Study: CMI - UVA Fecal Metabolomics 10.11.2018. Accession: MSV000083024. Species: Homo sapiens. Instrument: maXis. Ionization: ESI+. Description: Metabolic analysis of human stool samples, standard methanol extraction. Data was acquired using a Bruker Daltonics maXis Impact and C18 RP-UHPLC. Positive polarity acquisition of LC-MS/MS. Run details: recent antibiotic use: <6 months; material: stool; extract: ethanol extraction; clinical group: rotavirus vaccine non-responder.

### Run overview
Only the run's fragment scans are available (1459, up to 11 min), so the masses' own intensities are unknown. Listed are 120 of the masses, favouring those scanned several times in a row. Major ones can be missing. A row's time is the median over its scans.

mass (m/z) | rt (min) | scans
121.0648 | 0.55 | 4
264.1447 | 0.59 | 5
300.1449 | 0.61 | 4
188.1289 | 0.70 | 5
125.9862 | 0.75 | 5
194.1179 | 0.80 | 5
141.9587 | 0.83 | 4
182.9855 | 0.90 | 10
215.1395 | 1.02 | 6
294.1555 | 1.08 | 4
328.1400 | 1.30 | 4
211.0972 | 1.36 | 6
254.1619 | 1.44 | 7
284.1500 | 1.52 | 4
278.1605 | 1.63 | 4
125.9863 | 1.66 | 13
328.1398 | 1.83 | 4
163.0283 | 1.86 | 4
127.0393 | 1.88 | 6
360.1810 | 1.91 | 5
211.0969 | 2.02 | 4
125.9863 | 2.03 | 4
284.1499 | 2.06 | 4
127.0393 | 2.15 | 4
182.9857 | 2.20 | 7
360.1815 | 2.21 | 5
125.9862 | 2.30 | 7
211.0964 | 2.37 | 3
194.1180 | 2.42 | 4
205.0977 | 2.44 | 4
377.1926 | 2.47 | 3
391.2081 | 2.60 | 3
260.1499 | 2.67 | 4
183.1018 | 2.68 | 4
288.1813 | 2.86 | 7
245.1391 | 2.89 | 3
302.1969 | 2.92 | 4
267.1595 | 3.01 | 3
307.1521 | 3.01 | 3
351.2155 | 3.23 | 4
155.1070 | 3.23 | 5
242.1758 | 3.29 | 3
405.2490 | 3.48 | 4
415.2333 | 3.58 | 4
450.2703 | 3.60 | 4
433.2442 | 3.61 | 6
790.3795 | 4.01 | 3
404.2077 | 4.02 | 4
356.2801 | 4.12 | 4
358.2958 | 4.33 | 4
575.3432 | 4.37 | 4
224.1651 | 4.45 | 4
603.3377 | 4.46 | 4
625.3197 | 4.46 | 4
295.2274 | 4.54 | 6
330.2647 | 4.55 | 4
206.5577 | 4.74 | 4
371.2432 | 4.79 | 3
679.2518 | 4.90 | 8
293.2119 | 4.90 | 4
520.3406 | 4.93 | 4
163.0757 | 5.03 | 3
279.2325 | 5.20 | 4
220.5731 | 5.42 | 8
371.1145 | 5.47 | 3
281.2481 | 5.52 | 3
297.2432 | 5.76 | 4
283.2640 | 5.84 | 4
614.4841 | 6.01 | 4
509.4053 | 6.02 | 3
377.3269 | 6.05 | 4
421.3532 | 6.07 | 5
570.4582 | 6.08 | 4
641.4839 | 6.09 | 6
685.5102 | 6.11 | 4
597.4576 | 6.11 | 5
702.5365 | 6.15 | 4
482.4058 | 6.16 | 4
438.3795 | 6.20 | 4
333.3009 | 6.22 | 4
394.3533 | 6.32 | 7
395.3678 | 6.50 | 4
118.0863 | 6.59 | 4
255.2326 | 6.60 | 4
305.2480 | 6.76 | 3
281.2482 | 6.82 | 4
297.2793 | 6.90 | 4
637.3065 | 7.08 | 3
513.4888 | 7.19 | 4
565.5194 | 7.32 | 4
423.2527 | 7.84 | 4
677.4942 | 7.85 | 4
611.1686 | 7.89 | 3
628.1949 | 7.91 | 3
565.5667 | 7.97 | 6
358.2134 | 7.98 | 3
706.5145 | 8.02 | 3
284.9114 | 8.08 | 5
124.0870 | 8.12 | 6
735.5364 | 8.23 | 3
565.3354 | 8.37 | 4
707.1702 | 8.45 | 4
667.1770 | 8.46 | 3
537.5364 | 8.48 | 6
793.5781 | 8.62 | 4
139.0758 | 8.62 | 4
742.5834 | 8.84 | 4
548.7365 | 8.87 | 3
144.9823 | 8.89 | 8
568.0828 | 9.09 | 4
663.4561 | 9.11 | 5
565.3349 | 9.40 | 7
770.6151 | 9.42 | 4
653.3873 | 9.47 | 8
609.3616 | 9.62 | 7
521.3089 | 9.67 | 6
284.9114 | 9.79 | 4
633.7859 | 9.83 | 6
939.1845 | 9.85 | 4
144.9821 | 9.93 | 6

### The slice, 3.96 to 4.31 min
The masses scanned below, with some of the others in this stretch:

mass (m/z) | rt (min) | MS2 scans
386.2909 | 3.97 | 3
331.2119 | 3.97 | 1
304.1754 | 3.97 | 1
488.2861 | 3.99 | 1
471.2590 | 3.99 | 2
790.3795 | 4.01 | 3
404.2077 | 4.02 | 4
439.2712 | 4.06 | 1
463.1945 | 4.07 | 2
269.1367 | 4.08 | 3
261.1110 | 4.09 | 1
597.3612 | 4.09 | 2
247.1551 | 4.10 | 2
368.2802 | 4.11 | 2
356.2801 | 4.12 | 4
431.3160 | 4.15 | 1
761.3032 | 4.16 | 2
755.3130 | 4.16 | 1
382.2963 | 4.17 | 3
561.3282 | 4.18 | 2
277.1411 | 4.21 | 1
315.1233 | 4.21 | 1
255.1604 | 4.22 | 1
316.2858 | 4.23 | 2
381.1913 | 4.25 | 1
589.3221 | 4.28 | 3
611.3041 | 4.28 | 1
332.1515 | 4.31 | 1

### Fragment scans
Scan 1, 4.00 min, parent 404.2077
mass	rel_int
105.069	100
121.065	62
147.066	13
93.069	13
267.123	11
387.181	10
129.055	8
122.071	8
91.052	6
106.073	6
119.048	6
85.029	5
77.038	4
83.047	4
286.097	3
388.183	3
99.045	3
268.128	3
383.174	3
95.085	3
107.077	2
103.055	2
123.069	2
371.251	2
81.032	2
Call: Likely formula C22H26O6 ([M+NH4]+, ion C22H30NO6+).
Peak formulas, by exact mass:
  85.029 C4H5O2+
  93.069 C7H9+
  105.069 C8H9+
  121.065 C8H9O+
  129.055 C6H9O3+
  147.066 C6H11O4+
  267.123 C14H19O5+
  387.181 C22H27O6+ (loss of NH3)
Possible structures for C22H26O6 [M+NH4]+ (probability):
  Cc1ccc(C2OC3COC(c4ccc(C)cc4)OC3C(C(O)CO)O2)cc1, p=0.47
  Cc1ccc(C2OCC(C(O)C(O)C3COC(c4ccc(C)cc4)O3)O2)cc1, p=0.09
  Cc1ccccc1C1OC2COC(c3ccccc3C)OC2C(C(O)CO)O1, p=0.04
  Cc1ccc(C2OCC(C3OC(c4ccc(C)cc4)OC3C(O)CO)O2)cc1, p=0.03
  not listed, p=0.37

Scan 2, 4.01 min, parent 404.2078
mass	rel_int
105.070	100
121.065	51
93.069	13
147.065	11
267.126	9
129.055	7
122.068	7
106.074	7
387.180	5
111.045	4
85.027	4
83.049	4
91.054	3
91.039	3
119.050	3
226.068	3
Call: Likely formula C22H26O6 ([M+NH4]+, ion C22H30NO6+).
Peak formulas, by exact mass:
  93.069 C7H9+
  105.070 C8H9+
  111.045 C6H7O2+
  121.065 C8H9O+
  129.055 C6H9O3+
  147.065 C6H11O4+
  387.180 C22H27O6+ (loss of NH3)
Possible structures for C22H26O6 [M+NH4]+ (probability):
  Cc1ccc(C2OC3COC(c4ccc(C)cc4)OC3C(C(O)CO)O2)cc1, p=0.47
  Cc1ccc(C2OCC(C(O)C(O)C3COC(c4ccc(C)cc4)O3)O2)cc1, p=0.09
  Cc1ccccc1C1OC2COC(c3ccccc3C)OC2C(C(O)CO)O1, p=0.04
  Cc1ccc(C2OCC(C3OC(c4ccc(C)cc4)OC3C(O)CO)O2)cc1, p=0.03
  not listed, p=0.37

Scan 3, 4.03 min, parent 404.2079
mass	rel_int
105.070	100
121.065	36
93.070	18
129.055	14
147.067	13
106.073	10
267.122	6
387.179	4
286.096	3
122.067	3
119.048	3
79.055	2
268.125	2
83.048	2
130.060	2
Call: Likely formula C22H26O6 ([M+NH4]+, ion C22H30NO6+).
Peak formulas, by exact mass:
  93.070 C7H9+
  105.070 C8H9+
  121.065 C8H9O+
  129.055 C6H9O3+
  267.122 C14H19O5+
  387.179 C22H27O6+ (loss of NH3)
Possible structures for C22H26O6 [M+NH4]+ (probability):
  Cc1ccc(C2OC3COC(c4ccc(C)cc4)OC3C(C(O)CO)O2)cc1, p=0.46
  Cc1ccc(C2OCC(C(O)C(O)C3COC(c4ccc(C)cc4)O3)O2)cc1, p=0.08
  Cc1ccccc1C1OC2COC(c3ccccc3C)OC2C(C(O)CO)O1, p=0.05
  Cc1ccc(C2OCC(C3OC(c4ccc(C)cc4)OC3C(O)CO)O2)cc1, p=0.05
  not listed, p=0.36

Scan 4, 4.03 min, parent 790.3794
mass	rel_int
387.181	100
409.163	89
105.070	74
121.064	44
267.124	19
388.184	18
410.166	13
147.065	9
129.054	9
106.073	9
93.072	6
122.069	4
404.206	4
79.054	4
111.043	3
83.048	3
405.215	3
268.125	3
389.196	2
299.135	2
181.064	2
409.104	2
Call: Comes out with scan 1, and the two masses fit one molecule, C22H26O6, as [M+NH4]+ there and [2M+NH4]+ here. The ion is then C44H56NO12+.
Peak formulas, by exact mass:
  105.070 C8H9+
  121.064 C8H9O+
  129.054 C6H9O3+
  147.065 C6H11O4+
  267.124 C17H17NO2+•
  387.181 C22H27O6+
  409.163 C24H25O6+

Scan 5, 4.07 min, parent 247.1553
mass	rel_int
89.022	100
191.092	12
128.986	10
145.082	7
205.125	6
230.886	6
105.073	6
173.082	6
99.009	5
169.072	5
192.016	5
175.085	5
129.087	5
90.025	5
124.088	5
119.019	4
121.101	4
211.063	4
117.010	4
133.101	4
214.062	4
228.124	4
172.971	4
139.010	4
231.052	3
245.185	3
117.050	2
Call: Likely formula C12H22O5 ([M+H]+, ion C12H23O5+). This scan alone may not settle the call.
Peak formulas, by exact mass:
  89.022 C3H5O3+
  121.101 C9H13+
  133.101 C10H13+
  191.092 C8H15O5+ (loss of C4H8)
Possible structures for C12H22O5 [M+H]+ (probability):
  dibutyl (s)-malate, CCCCOC(=O)CC(O)C(=O)OCCCC, p=0.15
  butyl 2-(2-butoxy-2-oxoethoxy)acetate, CCCCOC(=O)COCC(=O)OCCCC, p=0.05
  not listed, p=0.80

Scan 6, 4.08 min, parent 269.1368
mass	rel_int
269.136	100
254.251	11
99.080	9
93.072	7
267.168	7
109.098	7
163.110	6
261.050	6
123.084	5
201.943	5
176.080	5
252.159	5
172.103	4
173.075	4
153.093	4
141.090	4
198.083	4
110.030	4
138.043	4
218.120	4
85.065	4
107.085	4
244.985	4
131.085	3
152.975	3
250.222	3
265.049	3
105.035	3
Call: Comes out with scan 5, and the two masses fit one molecule, C12H22O5, as [M+H]+ there and [M+Na]+ here. So this ion is probably C12H22NaO5+.

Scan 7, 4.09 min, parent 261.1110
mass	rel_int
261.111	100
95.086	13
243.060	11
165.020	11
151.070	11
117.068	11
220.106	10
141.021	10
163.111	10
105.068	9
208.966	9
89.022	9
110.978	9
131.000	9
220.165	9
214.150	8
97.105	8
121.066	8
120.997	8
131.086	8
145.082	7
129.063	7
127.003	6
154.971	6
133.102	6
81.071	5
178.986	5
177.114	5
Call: Best ion formula, uncertain: C13H18NaO4+. This scan alone may not settle the call.

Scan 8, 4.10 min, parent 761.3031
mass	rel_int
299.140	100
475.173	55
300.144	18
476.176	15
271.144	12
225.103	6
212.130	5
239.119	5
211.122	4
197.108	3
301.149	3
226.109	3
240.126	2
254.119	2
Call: Tentatively Bilirubin glucuronide, C=CC1=C(C)C(=Cc2[nH]c(Cc3[nH]c(C=C4NC(=O)C(C)=C4C=C)c(C)c3CCC(=O)O)c(CCC(=O)OC3OC(C(=O)O)C(O)C(O)C3O)c2C)NC1=O or a related isomer (C39H44N4O12, [M+H]+).
Peak formulas, by exact mass:
  225.103 C14H13N2O+
  271.144 C16H19N2O2+
  299.140 C17H19N2O3+
  475.173 C26H25N3O6+•
Possible structures for C39H44N4O12 [M+H]+ (probability):
  Bilirubin glucuronide, C=CC1=C(C)C(=Cc2[nH]c(Cc3[nH]c(C=C4NC(=O)C(C)=C4C=C)c(C)c3CCC(=O)O)c(CCC(=O)OC3OC(C(=O)O)C(O)C(O)C3O)c2C)NC1=O, p=0.23
  mono(glucosyluronic acid)bilirubin, C=CC1=C(C)C(=Cc2[nH]c(Cc3[nH]c(C=C4NC(=O)C(C)=C4C=C)c(C)c3CCC(=O)OC3OC(C(=O)O)C(O)C(O)C3O)c(CCC(=O)O)c2C)NC1=O, p=0.21
  C=CC1=C(C)C(=Cc2[nH]c(Cc3[nH]c(C=C4NC(=O)C(C)=C4C=C)c(C)c3CCC(=O)O)c(CCC(=O)OC3C(O)C(O)OC(C(=O)O)C3O)c2C)NC1=O, p=0.03
  C=CC1=C(C)C(=Cc2[nH]c(Cc3[nH]c(C=C4NC(=O)C(C)=C4C=C)c(C)c3CCC(=O)O)c(CCC(=O)OC3C(O)OC(C(=O)O)C(O)C3O)c2C)NC1=O, p=0.03
  not listed, p=0.50

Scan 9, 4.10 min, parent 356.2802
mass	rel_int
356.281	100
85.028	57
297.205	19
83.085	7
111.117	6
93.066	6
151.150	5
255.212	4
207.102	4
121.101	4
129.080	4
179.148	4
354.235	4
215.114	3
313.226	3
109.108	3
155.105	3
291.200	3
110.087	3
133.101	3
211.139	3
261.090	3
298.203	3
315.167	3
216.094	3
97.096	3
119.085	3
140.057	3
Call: Ion formula C20H38NO4+; adduct and structure open.
Peak formulas, by exact mass:
  83.085 C6H11+
  85.028 C4H5O2+
  111.117 C8H15+
  119.085 C9H11+
  121.101 C9H13+
  133.101 C10H13+
  356.281 C20H38NO4+ precursor

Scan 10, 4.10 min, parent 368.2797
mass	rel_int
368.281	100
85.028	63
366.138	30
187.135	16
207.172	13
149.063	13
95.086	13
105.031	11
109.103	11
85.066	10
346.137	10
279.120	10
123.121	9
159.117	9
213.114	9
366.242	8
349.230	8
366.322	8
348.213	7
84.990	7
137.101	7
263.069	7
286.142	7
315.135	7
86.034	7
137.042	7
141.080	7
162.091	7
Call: Ion formula C21H38NO4+; adduct and structure open. This scan alone may not settle the call.

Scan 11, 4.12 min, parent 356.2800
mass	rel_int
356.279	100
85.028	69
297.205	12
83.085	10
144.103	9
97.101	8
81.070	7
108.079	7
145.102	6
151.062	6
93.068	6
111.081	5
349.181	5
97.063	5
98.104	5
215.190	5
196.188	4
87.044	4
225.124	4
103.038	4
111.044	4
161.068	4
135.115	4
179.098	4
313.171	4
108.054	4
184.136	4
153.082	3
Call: [M+H]+ of CAR 13:1, C20H37NO4 (rule-based lipid annotation). Double-bond position and branching are not determined.
Peak formulas, by exact mass:
  81.070 C6H9+
  83.085 C6H11+
  85.028 C4H5O2+
  87.044 C4H7O2+
  97.101 C7H13+
  103.038 C4H7O3+
  111.044 C6H7O2+
  111.081 C7H11O+
  356.279 C20H38NO4+ precursor

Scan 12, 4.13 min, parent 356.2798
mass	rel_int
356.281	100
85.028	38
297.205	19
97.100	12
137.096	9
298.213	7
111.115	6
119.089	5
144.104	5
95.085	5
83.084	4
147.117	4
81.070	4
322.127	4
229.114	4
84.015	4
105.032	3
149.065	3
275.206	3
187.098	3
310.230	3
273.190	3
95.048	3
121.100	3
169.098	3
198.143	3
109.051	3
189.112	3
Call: Ion formula C20H38NO4+; adduct and structure open. This scan alone may not settle the call.
Peak formulas, by exact mass:
  81.070 C6H9+
  85.028 C4H5O2+
  95.085 C7H11+
  121.100 C9H13+
  137.096 C9H13O+
  147.117 C11H15+
  189.112 C9H17O4+
  356.281 C20H38NO4+ precursor

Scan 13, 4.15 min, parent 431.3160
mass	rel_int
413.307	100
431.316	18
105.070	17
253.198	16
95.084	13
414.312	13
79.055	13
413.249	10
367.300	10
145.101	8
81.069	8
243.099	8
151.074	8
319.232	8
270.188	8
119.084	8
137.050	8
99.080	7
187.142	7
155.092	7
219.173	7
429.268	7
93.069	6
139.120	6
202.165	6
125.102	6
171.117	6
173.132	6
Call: Ion formula C27H43O4+; adduct and structure open. This scan alone may not settle the call.

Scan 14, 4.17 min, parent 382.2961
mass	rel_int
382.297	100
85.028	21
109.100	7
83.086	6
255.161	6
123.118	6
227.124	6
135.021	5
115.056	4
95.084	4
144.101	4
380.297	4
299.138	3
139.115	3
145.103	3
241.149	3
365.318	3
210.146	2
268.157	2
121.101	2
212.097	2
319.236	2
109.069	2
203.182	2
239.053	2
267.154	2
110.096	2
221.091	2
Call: Ion formula C22H40NO4+; adduct and structure open.

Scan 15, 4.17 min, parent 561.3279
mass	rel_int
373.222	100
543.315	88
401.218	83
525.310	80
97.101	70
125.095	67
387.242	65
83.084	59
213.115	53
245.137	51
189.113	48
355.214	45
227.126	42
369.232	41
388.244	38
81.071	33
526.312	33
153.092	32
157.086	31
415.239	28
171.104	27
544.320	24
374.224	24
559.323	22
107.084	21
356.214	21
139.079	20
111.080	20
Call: Ion formula C28H49O11+; adduct and structure open. This scan alone may not settle the call.

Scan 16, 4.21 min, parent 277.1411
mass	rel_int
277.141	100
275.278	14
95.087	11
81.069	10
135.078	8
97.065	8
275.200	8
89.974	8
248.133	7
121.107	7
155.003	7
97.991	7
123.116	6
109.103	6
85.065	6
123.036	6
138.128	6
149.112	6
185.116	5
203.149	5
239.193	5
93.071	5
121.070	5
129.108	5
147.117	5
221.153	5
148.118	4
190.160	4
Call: Best ion formula, uncertain: C14H22NaO4+. This scan alone may not settle the call.

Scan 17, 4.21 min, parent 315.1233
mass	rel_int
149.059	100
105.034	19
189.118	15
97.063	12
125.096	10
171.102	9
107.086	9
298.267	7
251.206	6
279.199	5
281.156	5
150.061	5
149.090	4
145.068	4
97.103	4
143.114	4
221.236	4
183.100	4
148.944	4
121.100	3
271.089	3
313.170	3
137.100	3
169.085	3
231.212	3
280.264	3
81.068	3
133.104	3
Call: Likely formula C18H18O5 ([M+H]+, ion C18H19O5+).
Peak formulas, by exact mass:
  105.034 C7H5O+
  107.086 C8H11+
  125.096 C8H13O+
  149.059 C9H9O2+
Possible structures for C18H18O5 [M+H]+ (probability):
  Diethylene glycol dibenzoate, O=C(OCCOCCOC(=O)c1ccccc1)c1ccccc1, p=0.42
  not listed, p=0.58

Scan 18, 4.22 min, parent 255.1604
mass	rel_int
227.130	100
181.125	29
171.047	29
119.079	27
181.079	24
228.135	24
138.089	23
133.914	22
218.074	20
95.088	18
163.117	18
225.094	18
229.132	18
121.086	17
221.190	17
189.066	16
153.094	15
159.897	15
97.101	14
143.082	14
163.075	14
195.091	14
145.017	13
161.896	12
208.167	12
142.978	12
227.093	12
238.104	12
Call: Ion formula C14H23O4+; adduct and structure open. This scan alone may not settle the call. Much of the strong signal is not assigned to this ion.

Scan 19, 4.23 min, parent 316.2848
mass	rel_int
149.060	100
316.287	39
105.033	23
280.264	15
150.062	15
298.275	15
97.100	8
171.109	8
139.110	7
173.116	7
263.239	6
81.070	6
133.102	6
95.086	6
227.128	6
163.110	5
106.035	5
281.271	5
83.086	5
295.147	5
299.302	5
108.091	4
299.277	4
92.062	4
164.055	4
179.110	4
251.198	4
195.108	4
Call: Best ion formula, uncertain: C18H38NO3+.

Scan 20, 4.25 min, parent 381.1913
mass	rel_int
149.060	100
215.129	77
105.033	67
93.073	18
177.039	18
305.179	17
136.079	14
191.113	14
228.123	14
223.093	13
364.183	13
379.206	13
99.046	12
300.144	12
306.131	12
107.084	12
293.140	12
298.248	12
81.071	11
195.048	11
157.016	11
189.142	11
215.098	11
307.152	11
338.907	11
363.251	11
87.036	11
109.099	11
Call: Best ion formula, uncertain: C20H29O7+.

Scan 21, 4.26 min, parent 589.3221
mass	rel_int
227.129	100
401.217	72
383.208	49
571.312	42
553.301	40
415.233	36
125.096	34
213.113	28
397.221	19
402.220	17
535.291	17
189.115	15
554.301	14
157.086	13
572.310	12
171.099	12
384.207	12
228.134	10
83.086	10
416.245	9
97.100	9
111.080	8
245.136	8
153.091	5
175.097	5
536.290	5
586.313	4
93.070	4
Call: Ion formula C29H49O12+; adduct and structure open. Likely class: Glycerolipids. This scan alone may not settle the call.
Peak formulas, by exact mass:
  83.086 C6H11+
  93.070 C7H9+
  111.080 C7H11O+
  125.096 C8H13O+
  153.091 C9H13O2+
  157.086 C8H13O3+
  175.097 C8H15O4+
  397.221 C21H33O7+
  401.217 C20H33O8+
  415.233 C21H35O8+
  535.291 C29H43O9+ (loss of 3 H2O)
  553.301 C29H45O10+ (loss of 2 H2O)
  571.312 C29H47O11+ (loss of H2O)

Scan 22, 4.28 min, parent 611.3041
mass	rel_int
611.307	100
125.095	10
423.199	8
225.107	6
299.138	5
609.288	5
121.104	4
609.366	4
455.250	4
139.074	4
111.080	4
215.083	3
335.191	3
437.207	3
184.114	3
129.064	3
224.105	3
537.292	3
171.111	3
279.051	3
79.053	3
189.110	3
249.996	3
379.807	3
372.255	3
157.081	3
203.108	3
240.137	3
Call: Best ion formula, uncertain: C29H48NaO12+. This ion alone may not settle the call.

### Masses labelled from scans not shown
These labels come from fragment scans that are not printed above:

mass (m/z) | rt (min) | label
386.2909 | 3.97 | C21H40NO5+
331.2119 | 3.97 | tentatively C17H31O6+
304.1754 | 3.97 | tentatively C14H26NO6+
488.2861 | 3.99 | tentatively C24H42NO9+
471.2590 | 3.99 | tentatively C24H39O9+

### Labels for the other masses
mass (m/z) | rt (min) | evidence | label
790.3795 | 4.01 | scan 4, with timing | probably [2M+NH4]+ of the molecule that gives 404.2077 (C22H26O6)
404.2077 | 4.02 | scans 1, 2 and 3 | probably C22H26O6 [M+NH4]+
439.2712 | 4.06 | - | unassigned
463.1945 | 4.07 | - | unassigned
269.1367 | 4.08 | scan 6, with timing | probably [M+Na]+ of the molecule that gives 247.1551 (C12H22O5)
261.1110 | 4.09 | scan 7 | tentatively C13H18NaO4+
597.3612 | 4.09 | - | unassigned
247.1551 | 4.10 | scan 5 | probably C12H22O5 [M+H]+
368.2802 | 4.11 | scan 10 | probably C21H38NO4+
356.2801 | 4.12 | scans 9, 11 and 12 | CAR 13:1, C20H37NO4 [M+H]+
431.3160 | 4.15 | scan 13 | probably C27H43O4+
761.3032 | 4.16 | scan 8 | tentatively Bilirubin glucuronide or an isomer, C39H44N4O12 [M+H]+
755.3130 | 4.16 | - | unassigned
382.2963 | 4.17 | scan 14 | probably C22H40NO4+
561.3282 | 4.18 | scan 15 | probably C28H49O11+
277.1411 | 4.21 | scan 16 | tentatively C14H22NaO4+
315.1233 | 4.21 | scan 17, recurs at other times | probably C18H18O5 [M+H]+ (perhaps background, or a peak's tail)
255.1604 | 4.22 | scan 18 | probably C14H23O4+ (the spectrum may be mixed)
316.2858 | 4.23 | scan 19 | tentatively C18H38NO3+
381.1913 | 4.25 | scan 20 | tentatively C20H29O7+
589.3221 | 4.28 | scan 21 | probably C29H49O12+
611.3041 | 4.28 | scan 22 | tentatively C29H48NaO12+
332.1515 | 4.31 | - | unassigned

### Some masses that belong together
- At 4.02 min, 2 masses probably come from one molecule, C22H26O6: 404.2077 [M+NH4]+ and 790.3795 [2M+NH4]+.
- At 4.10 min, 2 masses probably come from one molecule, C12H22O5: 247.1551 [M+H]+ and 269.1367 [M+Na]+.